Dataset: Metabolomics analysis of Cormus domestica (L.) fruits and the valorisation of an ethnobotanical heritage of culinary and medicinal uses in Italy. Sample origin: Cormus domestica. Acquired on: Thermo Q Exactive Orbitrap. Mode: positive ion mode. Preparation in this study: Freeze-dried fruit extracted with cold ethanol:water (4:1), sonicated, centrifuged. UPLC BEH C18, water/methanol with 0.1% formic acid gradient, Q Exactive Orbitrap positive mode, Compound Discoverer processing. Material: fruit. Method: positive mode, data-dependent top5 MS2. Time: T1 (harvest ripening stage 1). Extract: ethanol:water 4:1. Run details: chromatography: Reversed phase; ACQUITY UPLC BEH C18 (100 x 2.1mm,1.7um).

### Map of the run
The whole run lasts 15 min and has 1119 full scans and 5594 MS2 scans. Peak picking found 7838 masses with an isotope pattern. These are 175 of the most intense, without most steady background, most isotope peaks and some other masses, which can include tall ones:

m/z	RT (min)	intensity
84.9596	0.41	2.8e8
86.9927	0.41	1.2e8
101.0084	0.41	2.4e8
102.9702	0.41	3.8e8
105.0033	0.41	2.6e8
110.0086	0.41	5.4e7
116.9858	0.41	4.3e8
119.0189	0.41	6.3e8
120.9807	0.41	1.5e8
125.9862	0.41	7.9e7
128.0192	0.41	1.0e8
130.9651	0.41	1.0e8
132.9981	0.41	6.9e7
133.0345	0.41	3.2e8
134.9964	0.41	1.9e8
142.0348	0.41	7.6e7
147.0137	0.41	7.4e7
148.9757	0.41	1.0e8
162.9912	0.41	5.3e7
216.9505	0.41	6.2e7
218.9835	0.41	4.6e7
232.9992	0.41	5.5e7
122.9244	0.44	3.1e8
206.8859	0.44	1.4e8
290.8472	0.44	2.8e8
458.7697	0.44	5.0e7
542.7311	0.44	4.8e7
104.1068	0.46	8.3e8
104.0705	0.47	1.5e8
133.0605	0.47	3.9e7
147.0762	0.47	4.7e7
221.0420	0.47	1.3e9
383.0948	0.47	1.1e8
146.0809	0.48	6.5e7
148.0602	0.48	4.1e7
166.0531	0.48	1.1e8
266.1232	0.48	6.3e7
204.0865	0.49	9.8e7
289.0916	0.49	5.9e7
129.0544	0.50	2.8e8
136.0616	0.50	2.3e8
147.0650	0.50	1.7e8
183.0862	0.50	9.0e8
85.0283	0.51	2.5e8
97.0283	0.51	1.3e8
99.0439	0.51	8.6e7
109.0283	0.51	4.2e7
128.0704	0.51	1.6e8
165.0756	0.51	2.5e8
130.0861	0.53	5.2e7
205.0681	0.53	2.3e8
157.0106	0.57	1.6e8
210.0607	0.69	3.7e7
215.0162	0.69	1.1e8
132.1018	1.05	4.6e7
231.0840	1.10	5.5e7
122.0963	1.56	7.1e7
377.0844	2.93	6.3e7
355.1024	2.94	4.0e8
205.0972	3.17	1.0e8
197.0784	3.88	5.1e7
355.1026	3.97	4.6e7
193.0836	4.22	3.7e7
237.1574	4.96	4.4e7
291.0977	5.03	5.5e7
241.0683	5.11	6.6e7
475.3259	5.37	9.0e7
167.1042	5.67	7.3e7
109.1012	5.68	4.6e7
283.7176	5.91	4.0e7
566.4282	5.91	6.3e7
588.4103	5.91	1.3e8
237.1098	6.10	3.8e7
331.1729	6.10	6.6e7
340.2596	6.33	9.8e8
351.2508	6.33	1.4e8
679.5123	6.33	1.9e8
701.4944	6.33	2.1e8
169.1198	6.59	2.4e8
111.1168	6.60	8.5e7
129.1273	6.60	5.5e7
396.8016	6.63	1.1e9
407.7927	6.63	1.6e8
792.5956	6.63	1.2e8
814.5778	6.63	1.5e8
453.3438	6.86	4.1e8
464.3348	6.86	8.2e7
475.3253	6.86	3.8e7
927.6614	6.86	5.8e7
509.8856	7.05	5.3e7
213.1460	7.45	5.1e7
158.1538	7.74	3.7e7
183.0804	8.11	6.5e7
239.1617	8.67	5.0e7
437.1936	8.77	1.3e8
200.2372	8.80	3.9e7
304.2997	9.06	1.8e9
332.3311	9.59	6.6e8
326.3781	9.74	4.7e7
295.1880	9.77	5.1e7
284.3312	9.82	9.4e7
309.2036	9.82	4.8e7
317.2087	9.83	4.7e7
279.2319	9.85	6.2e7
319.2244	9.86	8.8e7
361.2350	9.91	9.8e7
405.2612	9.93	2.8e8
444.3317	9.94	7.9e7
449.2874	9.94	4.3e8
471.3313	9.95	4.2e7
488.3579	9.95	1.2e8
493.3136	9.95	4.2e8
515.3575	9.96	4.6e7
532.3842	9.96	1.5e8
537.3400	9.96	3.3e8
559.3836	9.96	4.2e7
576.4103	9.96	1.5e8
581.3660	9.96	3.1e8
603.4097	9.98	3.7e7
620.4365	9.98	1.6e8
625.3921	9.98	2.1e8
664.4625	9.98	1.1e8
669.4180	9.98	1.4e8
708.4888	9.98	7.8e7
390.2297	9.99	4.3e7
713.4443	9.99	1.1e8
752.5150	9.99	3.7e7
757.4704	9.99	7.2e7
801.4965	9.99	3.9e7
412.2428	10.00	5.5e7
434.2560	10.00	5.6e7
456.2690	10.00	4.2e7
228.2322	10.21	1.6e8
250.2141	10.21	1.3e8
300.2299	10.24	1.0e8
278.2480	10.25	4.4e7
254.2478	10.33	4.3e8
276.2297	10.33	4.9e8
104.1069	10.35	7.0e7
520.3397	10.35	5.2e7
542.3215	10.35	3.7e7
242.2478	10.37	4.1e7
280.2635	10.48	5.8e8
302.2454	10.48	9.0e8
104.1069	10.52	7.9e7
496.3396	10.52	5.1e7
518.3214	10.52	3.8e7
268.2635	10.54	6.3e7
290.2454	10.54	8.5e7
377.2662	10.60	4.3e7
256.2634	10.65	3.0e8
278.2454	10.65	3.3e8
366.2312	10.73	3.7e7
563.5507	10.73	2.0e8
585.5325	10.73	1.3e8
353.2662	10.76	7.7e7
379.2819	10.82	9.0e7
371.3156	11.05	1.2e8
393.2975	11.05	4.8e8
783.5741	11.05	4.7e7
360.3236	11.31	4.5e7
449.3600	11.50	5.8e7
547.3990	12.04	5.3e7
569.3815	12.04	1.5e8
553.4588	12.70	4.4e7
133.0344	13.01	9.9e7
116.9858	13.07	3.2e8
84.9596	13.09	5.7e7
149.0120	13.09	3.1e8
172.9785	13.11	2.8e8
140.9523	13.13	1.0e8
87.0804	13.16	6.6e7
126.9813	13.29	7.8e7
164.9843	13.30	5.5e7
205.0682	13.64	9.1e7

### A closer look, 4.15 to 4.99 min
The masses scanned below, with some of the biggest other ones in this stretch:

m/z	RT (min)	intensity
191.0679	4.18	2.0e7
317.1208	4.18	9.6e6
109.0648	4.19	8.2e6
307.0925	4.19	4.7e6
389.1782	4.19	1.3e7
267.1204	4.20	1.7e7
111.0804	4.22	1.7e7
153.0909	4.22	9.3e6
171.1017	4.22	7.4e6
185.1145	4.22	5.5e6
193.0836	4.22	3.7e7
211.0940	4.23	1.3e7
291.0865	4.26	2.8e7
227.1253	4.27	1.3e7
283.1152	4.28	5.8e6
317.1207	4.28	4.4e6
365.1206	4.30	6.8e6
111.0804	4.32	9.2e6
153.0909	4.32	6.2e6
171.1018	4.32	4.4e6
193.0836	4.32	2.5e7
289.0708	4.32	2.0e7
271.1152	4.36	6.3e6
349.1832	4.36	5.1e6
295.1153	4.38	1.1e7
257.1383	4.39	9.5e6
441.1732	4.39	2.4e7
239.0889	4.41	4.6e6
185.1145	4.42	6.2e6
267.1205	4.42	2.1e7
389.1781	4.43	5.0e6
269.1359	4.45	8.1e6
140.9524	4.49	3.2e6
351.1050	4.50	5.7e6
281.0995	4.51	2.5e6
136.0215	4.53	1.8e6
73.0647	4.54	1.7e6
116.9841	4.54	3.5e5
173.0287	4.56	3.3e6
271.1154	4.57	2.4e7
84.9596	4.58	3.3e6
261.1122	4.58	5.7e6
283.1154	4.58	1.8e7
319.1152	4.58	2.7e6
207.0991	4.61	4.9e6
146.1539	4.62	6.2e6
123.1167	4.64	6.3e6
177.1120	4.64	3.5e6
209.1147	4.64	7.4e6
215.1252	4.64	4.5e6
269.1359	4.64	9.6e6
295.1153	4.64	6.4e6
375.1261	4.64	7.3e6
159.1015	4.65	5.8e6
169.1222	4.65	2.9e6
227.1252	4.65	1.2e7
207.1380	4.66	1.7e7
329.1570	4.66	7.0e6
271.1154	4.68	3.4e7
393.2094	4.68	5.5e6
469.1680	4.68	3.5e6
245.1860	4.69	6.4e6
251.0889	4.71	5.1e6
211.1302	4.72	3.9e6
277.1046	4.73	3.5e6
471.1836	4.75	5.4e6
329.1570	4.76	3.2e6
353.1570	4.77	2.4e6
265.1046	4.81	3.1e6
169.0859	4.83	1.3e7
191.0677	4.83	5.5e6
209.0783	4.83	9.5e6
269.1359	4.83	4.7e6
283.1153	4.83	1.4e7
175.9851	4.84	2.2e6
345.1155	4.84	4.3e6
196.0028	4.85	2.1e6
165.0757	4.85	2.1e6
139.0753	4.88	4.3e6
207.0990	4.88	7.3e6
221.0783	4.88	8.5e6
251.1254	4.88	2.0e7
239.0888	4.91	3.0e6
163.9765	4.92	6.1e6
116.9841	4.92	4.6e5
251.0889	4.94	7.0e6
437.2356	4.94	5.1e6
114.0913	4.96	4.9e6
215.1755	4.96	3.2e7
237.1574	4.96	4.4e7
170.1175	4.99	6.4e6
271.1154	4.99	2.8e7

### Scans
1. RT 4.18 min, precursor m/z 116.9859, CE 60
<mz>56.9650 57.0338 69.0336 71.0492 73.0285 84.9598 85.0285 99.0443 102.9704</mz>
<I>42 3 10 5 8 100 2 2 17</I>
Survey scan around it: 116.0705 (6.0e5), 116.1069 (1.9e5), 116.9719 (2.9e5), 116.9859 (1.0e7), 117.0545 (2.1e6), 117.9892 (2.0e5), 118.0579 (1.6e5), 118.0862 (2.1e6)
Likely inorganic or metal-containing ion.

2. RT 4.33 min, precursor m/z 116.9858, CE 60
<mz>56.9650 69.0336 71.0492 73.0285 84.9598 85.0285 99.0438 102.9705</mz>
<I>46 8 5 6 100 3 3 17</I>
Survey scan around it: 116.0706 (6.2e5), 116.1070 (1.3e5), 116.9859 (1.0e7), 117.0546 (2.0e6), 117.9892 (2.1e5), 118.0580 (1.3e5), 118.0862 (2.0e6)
Likely inorganic or metal-containing ion.

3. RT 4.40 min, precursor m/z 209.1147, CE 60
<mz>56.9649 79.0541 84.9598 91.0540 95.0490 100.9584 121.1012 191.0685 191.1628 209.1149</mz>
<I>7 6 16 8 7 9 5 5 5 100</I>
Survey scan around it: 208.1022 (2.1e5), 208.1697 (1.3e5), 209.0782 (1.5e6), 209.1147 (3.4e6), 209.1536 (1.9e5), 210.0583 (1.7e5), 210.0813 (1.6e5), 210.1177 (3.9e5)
Best ion formula, uncertain: C10H18NaO3+. This scan alone may not settle the call.

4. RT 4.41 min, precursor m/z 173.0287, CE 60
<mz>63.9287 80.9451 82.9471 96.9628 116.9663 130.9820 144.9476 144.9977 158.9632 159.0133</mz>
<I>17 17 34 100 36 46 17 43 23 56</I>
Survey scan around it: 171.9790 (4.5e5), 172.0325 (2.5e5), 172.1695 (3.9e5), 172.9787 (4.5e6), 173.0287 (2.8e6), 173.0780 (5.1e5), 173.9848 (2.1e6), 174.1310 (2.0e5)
Likely inorganic or metal-containing ion. The spectrum may be mixed.

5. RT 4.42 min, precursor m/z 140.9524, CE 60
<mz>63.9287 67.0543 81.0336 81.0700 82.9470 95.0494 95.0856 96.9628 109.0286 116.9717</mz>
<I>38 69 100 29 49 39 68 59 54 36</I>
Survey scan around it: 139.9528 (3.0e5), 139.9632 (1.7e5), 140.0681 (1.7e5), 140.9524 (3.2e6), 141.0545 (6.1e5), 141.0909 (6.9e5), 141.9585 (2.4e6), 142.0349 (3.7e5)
Mass differences fit CO2 to 96.9628.

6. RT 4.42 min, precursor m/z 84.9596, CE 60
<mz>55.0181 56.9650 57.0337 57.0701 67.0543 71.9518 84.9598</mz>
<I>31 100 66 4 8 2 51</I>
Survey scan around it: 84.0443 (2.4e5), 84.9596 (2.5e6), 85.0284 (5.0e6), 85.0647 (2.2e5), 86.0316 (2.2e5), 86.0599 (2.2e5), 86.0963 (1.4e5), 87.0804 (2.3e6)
Likely inorganic or metal-containing ion. The spectrum may be mixed.

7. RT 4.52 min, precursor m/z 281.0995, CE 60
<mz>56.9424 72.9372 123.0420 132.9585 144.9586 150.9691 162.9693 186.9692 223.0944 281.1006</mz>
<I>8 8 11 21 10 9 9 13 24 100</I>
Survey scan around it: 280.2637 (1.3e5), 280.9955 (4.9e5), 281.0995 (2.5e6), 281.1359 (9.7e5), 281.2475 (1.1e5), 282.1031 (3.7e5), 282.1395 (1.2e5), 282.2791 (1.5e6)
C12H18NaO6+; most likely C12H18O6 as [M+Na]+. No structure assigned.

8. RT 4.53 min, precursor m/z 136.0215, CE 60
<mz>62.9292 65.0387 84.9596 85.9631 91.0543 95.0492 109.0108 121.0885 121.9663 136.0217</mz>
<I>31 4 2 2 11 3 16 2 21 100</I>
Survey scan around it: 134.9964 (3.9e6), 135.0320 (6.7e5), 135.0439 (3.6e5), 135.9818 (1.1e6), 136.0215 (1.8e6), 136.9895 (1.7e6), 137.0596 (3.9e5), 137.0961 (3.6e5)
Best ion formula, uncertain: C7H6NS+.

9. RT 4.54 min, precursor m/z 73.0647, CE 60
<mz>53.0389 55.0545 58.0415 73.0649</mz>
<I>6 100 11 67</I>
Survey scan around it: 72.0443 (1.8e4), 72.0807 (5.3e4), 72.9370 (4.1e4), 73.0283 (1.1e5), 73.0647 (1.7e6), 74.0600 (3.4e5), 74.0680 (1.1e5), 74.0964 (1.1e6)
C4H9O+; most likely C4H8O as [M+H]+. No structure assigned.
Ranked candidates for C4H8O [M+H]+:
- Butanone, CCC(C)=O: 0.29
- 2-methylpropanal, CC(C)C=O: 0.11
- other: 0.60
Fragment ions:
- 55.0545 C4H7+
- 73.0649 C4H9O+ (precursor)

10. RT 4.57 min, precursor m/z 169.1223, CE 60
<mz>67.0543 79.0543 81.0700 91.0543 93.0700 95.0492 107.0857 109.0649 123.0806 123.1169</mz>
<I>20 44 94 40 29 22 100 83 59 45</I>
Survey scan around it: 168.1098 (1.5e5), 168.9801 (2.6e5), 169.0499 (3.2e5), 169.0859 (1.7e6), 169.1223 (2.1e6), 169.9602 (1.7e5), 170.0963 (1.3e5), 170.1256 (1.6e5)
Mass differences fit CH2O2 to 123.1169, C2H6O to 123.0806. By mass alone: 123.1169 C9H15+, 123.0806 C8H11O+, 109.0649 C7H9O+, 107.0857 C8H11+, 95.0492 C6H7O+, 93.0700 C7H9+, 81.0700 C6H9+, 79.0543 C6H7+, 67.0543 C5H7+. The spectrum may be mixed.

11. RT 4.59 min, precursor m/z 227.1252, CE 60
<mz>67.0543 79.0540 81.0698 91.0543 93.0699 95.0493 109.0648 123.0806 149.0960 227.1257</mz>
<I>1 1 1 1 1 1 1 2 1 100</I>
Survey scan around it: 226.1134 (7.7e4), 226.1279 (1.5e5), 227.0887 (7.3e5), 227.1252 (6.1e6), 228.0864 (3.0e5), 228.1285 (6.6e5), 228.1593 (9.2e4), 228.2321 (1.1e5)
C10H20NaO4+; most likely C10H20O4 as [M+Na]+. No structure assigned.
Fragment ions:
- 67.0543 C5H7+
- 79.0540 C6H7+
- 81.0698 C6H9+
- 91.0543 C7H7+
- 93.0699 C7H9+
- 95.0493 C6H7O+
- 109.0648 C7H9O+
- 123.0806 C8H11O+
- 149.0960 C10H13O+
- 227.1257 C10H20NaO4+ (precursor)

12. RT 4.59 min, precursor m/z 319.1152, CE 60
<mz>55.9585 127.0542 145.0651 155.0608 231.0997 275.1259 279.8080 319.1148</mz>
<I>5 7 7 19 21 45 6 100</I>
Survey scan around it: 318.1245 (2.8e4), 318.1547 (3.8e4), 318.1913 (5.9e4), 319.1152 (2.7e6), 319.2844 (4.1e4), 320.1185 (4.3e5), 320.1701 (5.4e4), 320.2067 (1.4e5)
Best ion formula, uncertain: C15H20NaO6+.
Fragment ions:
- 127.0542 C10H7+
- 145.0651 C10H9O+
- 231.0997 C12H16NaO3+
- 275.1259 C14H20NaO4+
- 319.1148 C15H20NaO6+ (precursor)

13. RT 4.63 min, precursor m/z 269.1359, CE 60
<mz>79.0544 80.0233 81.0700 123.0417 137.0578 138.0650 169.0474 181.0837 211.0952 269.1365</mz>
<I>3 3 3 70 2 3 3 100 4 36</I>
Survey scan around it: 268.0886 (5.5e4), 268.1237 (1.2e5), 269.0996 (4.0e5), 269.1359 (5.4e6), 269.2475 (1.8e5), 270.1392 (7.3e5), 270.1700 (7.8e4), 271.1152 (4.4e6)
Best ion formula, uncertain: C12H22NaO5+.
Fragment ions:
- 123.0417 C5H8NaO2+
- 181.0837 C8H14NaO3+
- 269.1365 C12H22NaO5+ (precursor)

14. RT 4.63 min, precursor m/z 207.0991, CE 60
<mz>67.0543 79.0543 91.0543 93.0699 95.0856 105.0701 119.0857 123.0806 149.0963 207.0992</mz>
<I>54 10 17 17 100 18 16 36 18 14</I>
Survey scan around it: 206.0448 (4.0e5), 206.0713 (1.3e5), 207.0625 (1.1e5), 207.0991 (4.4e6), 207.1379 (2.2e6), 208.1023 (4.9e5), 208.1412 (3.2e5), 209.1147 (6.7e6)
Best ion formula, uncertain: C10H16NaO3+. This scan alone may not settle the call.
Fragment ions:
- 67.0543 C5H7+
- 79.0543 C6H7+
- 91.0543 C7H7+
- 93.0699 C7H9+
- 95.0856 C7H11+
- 105.0701 C8H9+
- 119.0857 C9H11+
- 123.0806 C8H11O+
- 149.0963 C10H13O+
- 207.0992 C10H16NaO3+ (precursor)

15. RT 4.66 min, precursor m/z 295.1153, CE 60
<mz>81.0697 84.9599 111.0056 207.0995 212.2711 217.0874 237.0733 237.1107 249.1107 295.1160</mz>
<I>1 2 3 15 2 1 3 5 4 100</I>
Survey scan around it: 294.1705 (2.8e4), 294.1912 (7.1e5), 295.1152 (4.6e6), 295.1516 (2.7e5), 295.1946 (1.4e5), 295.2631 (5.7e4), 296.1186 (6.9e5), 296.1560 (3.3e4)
C13H20NaO6+; most likely C13H20O6 as [M+Na]+. No structure assigned.
Fragment ions:
- 81.0697 C6H9+
- 111.0056 C3H4NaO3+
- 207.0995 C10H16NaO3+
- 237.0733 C10H14NaO5+
- 237.1107 C11H18NaO4+
- 249.1107 C12H18NaO4+
- 295.1160 C13H20NaO6+ (precursor)

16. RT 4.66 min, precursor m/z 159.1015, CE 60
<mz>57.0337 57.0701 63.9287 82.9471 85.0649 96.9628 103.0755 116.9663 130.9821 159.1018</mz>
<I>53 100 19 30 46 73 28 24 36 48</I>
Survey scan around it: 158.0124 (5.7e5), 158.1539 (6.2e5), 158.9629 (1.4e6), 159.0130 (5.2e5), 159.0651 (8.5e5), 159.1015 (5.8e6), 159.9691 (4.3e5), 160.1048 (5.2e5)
C8H15O3+; most likely C8H14O3 as [M+H]+. No structure assigned.

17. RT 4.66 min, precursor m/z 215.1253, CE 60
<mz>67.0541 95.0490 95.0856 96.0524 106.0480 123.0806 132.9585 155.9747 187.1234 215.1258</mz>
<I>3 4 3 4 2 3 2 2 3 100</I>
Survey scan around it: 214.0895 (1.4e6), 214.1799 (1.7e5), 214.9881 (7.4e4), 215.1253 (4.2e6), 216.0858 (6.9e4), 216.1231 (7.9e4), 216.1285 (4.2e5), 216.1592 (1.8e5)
No confident match or formula.

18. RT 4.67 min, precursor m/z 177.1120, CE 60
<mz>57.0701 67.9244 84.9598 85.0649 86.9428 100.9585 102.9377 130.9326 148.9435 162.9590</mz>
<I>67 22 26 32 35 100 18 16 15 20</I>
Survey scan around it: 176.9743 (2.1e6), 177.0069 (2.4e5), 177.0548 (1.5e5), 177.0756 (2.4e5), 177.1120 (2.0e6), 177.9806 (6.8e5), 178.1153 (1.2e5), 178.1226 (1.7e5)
C8H17O4+; most likely C8H16O4 as [M+H]+. No structure assigned. Much of the strong signal is not assigned to this ion. The spectrum may be mixed.

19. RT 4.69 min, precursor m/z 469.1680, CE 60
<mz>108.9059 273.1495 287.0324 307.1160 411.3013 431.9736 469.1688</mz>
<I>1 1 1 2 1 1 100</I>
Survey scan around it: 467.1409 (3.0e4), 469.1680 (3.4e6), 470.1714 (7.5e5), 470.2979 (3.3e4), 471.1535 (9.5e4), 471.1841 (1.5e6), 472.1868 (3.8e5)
Best ion formula, uncertain: C20H30NaO11+.

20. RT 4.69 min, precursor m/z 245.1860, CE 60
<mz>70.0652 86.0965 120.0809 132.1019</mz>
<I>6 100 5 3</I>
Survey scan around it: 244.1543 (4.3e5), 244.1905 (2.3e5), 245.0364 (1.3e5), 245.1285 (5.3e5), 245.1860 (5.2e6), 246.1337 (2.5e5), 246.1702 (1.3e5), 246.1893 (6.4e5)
[M+H]+ of C12H24N2O3; a weak lead is H-Leu-Ile-OH, CCC(C)C(NC(=O)C(N)CC(C)C)C(=O)O or something close to it.
Fragment ions:
- 70.0652 C4H8N+
- 86.0965 C5H12N+
- 120.0809 C8H10N+

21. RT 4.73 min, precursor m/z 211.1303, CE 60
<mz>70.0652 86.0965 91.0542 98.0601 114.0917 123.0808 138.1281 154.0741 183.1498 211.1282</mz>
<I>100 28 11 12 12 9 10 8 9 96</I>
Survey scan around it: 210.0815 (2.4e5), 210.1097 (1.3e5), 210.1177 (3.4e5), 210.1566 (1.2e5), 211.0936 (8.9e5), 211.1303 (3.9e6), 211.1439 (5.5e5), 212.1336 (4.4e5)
By mass alone: 138.1281 C9H16N+, 86.0965 C5H12N+.

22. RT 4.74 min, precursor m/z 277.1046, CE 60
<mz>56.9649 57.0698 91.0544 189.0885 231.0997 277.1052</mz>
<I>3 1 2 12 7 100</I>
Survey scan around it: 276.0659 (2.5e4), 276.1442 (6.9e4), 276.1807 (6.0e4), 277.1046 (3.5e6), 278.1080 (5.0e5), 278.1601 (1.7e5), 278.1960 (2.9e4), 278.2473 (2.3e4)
C13H18NaO5+; most likely C13H18O5 as [M+Na]+. No structure assigned.
Ranked candidates for C13H18O5 [M+Na]+:
- CC12CCC3CCCC4CC(=O)OC(O1)C34OO2: 0.05
- CC1OC(C)(C(=O)O)OC1C=CC=CC=CCO (in silico): 0.05
- other: 0.90
Fragment ions:
- 57.0698 C4H9+
- 91.0544 C7H7+
- 189.0885 C10H14NaO2+
- 231.0997 C12H16NaO3+
- 277.1052 C13H18NaO5+ (precursor)

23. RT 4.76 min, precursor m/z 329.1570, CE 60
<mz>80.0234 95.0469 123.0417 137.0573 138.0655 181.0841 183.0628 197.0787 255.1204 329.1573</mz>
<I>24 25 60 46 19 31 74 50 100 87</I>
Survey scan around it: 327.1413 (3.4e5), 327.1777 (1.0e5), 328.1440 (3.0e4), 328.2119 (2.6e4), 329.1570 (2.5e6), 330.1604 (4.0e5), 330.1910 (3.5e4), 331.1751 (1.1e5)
C14H26NaO7+; most likely C14H26O7 as [M+Na]+. No structure assigned.
Fragment ions:
- 95.0469 C4H8NaO+
- 123.0417 C5H8NaO2+
- 137.0573 C6H10NaO2+
- 181.0841 C8H14NaO3+
- 183.0628 C7H12NaO4+
- 197.0787 C8H14NaO4+
- 255.1204 C11H20NaO5+
- 329.1573 C14H26NaO7+ (precursor)

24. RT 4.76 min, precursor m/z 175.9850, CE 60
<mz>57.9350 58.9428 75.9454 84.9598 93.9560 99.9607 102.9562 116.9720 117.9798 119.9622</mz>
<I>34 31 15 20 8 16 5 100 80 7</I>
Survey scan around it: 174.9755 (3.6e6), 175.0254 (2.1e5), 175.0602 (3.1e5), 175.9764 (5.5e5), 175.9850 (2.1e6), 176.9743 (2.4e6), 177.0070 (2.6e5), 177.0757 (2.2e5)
Likely inorganic or metal-containing ion.

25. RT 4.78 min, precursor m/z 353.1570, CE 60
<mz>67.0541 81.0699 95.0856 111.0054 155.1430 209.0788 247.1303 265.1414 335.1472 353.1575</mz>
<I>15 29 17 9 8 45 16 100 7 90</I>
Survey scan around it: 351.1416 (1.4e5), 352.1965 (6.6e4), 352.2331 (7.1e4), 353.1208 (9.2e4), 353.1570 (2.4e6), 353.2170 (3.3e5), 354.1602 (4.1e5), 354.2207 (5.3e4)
Best ion formula, uncertain: C16H26NaO7+. This spectrum alone may not be enough to confirm it.
Fragment ions:
- 67.0541 C5H7+
- 81.0699 C6H9+
- 95.0856 C7H11+
- 111.0054 C3H4NaO3+
- 155.1430 C10H19O+
- 209.0788 C9H14NaO4+
- 247.1303 C13H20NaO3+
- 265.1414 C13H22NaO4+
- 335.1472 C16H24NaO6+
- 353.1575 C16H26NaO7+ (precursor)

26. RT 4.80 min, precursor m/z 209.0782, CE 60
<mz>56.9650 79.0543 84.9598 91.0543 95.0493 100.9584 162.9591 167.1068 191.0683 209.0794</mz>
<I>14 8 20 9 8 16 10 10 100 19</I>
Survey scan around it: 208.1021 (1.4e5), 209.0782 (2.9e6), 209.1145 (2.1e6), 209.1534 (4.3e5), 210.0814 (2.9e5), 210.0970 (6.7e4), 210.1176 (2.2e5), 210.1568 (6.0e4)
Best ion formula, uncertain: C9H14NaO4+. This spectrum alone may not be enough to confirm it.
Fragment ions:
- 79.0543 C6H7+
- 91.0543 C7H7+
- 95.0493 C6H7O+
- 191.0683 C9H12NaO3+
- 209.0794 C9H14NaO4+ (precursor)

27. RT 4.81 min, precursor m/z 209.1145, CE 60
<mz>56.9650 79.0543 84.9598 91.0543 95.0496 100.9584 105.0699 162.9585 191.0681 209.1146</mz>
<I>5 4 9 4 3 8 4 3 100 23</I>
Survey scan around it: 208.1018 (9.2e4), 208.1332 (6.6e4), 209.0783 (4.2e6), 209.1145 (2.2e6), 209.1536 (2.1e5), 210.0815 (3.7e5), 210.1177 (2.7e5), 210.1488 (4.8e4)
Best ion formula, uncertain: C10H18NaO3+. This scan alone may not settle the call. Much of the strong signal is not assigned to this ion. The spectrum may be mixed.

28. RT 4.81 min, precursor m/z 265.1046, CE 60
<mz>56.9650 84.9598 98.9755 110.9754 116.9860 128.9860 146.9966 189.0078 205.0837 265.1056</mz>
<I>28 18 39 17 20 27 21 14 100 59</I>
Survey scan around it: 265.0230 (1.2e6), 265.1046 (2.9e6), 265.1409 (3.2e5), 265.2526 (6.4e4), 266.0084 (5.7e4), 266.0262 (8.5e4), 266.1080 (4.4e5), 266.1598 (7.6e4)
Best ion formula, uncertain: C12H18NaO5+. This ion alone may not settle the call. Much of the strong signal is not assigned to this ion.

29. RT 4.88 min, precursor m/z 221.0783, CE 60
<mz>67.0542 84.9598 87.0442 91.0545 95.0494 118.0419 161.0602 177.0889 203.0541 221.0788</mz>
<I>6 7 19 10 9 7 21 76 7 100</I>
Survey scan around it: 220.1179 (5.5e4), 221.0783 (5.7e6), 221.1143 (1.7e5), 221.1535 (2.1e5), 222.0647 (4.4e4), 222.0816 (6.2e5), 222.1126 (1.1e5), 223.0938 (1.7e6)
C10H14NaO4+; most likely C10H14O4 as [M+Na]+. No structure assigned.
Fragment ions:
- 67.0542 C5H7+
- 87.0442 C4H7O2+
- 91.0545 C7H7+
- 95.0494 C6H7O+
- 161.0602 C10H9O2+
- 177.0889 C9H14NaO2+
- 221.0788 C10H14NaO4+ (precursor)

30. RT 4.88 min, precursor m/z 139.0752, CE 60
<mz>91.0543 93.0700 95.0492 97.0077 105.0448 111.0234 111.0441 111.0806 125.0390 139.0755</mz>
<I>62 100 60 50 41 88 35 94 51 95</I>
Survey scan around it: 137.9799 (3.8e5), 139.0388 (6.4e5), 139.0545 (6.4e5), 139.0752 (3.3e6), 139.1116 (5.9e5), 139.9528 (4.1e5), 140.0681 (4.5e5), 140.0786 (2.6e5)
Ion formula C8H11O2+; adduct and structure open.
Fragment ions:
- 91.0543 C7H7+
- 93.0700 C7H9+
- 95.0492 C6H7O+
- 111.0441 C6H7O2+
- 111.0806 C7H11O+
- 139.0755 C8H11O2+ (precursor)

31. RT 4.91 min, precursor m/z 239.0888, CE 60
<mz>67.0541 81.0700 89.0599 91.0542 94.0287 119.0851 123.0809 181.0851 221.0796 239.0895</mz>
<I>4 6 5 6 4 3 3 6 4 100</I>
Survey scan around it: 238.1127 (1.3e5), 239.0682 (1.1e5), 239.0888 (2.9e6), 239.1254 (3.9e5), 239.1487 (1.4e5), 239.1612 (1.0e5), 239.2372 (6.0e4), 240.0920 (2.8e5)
Ion formula C10H16NaO5+; adduct and structure open. This ion alone may not settle the call.
Fragment ions:
- 67.0541 C5H7+
- 81.0700 C6H9+
- 89.0599 C4H9O2+
- 91.0542 C7H7+
- 119.0851 C9H11+
- 123.0809 C8H11O+
- 181.0851 C10H13O3+
- 239.0895 C10H16NaO5+ (precursor)

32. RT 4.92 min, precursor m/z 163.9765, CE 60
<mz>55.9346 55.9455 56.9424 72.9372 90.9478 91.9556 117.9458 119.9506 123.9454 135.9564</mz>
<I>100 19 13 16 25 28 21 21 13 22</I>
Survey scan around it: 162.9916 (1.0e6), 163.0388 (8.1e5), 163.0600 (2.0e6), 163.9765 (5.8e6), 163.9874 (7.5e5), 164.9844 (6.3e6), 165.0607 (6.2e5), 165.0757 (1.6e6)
Likely inorganic or metal-containing ion.

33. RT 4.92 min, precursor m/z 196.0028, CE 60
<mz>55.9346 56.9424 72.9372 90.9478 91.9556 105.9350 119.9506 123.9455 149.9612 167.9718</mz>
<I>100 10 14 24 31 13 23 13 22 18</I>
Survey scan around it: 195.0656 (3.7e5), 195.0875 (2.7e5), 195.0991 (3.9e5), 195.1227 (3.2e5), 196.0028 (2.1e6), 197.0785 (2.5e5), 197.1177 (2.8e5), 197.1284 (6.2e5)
Likely inorganic or metal-containing ion.

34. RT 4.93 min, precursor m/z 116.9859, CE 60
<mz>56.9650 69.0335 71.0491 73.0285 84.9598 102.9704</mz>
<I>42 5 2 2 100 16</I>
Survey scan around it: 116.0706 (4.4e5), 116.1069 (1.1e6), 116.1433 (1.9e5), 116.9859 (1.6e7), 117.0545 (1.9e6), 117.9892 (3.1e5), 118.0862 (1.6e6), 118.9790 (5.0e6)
Likely inorganic or metal-containing ion.

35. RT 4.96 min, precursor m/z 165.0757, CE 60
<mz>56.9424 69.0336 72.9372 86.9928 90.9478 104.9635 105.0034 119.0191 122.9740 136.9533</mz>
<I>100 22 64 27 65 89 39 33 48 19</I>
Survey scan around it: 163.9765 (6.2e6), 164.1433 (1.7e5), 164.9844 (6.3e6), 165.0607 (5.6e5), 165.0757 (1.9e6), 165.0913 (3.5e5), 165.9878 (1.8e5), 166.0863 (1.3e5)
C6H13O5+; most likely C6H12O5 as [M+H]+. No structure assigned. Much of the strong signal is not assigned to this ion. The spectrum may be mixed.

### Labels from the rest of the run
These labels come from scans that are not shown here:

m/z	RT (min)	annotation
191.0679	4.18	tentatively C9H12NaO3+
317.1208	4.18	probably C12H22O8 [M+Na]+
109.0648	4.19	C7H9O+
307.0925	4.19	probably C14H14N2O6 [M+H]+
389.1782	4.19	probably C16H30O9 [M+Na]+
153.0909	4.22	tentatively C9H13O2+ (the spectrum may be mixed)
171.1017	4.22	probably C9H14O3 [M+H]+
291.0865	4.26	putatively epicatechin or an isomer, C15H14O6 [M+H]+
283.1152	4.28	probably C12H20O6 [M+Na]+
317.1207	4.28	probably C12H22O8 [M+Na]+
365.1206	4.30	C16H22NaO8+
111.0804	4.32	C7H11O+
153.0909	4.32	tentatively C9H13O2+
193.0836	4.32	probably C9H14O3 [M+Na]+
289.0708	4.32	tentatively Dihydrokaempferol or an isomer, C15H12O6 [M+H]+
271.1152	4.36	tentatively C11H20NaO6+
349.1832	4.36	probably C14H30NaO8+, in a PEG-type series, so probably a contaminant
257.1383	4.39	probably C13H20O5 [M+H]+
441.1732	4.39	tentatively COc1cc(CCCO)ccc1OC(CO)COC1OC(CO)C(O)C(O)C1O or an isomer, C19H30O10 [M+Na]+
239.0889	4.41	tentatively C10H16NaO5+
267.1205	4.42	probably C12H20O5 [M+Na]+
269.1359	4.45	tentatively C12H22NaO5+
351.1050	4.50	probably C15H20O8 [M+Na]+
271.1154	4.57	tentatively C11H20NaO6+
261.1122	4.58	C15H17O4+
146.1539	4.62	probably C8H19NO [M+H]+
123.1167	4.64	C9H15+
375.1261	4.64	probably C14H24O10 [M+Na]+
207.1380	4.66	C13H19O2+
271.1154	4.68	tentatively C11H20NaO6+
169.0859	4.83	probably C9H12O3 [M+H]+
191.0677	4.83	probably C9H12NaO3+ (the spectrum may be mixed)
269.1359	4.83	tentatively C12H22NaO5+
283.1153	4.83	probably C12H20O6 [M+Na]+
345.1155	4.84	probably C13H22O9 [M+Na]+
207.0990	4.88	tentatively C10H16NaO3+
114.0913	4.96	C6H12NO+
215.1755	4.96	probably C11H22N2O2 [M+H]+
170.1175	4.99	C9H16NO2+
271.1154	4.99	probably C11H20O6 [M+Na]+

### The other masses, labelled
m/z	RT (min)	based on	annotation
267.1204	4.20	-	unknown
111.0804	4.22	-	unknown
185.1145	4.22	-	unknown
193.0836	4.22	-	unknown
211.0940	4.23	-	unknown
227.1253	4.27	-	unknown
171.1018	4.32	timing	probably [M+H]+ of the molecule that gives 193.0836 (C9H14O3)
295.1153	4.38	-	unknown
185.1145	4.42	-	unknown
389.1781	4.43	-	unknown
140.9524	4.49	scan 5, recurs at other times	unknown (perhaps background, or a peak's tail)
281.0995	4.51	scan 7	probably C12H18O6 [M+Na]+
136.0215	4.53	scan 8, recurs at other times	tentatively C7H6NS+ (perhaps background, or a peak's tail)
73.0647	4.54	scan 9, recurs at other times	probably C4H8O [M+H]+ (perhaps background, or a peak's tail)
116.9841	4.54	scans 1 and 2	probably an inorganic or metal-containing ion
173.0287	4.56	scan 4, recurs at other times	probably an inorganic or metal-containing ion (perhaps background, or a peak's tail)
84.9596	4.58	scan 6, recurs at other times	probably an inorganic or metal-containing ion (perhaps background, or a peak's tail)
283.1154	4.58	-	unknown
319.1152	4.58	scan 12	tentatively C15H20NaO6+
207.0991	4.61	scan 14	tentatively C10H16NaO3+
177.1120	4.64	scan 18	probably C8H16O4 [M+H]+ (the spectrum may be mixed)
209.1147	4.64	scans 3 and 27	tentatively C10H18NaO3+
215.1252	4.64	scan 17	unknown
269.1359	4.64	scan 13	tentatively C12H22NaO5+
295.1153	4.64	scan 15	probably C13H20O6 [M+Na]+
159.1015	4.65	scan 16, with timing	probably [M+H-H2O]+ of the molecule that gives 177.1120 (C8H16O4)
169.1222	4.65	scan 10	unknown
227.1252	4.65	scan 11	probably C10H20O4 [M+Na]+
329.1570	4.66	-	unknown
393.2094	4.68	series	probably an ethoxylated polymer, one of a series 44.026 Da apart in neutral mass
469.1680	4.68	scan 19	tentatively C20H30NaO11+
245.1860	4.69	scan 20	tentatively H-Leu-Ile-OH or an isomer, C12H24N2O3 [M+H]+
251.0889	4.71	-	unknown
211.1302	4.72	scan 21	unknown
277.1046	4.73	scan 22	probably C13H18O5 [M+Na]+
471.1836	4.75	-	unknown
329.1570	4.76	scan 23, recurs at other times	probably C14H26O7 [M+Na]+ (perhaps background, or a peak's tail)
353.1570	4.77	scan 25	tentatively C16H26NaO7+
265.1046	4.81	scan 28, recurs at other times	tentatively C12H18NaO5+ (the spectrum may be mixed) (perhaps background, or a peak's tail)
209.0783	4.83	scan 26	tentatively C9H14NaO4+
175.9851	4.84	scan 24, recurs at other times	probably an inorganic or metal-containing ion (perhaps background, or a peak's tail)
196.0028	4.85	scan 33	probably an inorganic or metal-containing ion
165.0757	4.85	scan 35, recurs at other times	probably C6H12O5 [M+H]+ (the spectrum may be mixed) (perhaps background, or a peak's tail)
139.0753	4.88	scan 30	C8H11O2+
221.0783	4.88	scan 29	probably C10H14O4 [M+Na]+
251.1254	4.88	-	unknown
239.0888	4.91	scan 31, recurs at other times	probably C10H16NaO5+ (perhaps background, or a peak's tail)
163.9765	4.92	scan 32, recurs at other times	probably an inorganic or metal-containing ion (perhaps background, or a peak's tail)
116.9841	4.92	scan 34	probably an inorganic or metal-containing ion
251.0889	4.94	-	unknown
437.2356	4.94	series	probably an ethoxylated polymer, one of a series 44.026 Da apart in neutral mass
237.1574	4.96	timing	probably [M+Na]+ of the molecule that gives 215.1755 (C11H22N2O2)

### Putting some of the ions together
- At 4.32 min, 2 masses probably come from one molecule, C9H14O3: 193.0836 [M+Na]+ and 171.1018 [M+H]+.
- At 4.64 min, 2 masses probably come from one molecule, C8H16O4: 177.1120 [M+H]+ and 159.1015 [M+H-H2O]+.
- At 4.96 min, 2 masses probably come from one molecule, C11H22N2O2: 215.1755 [M+H]+ and 237.1574 [M+Na]+.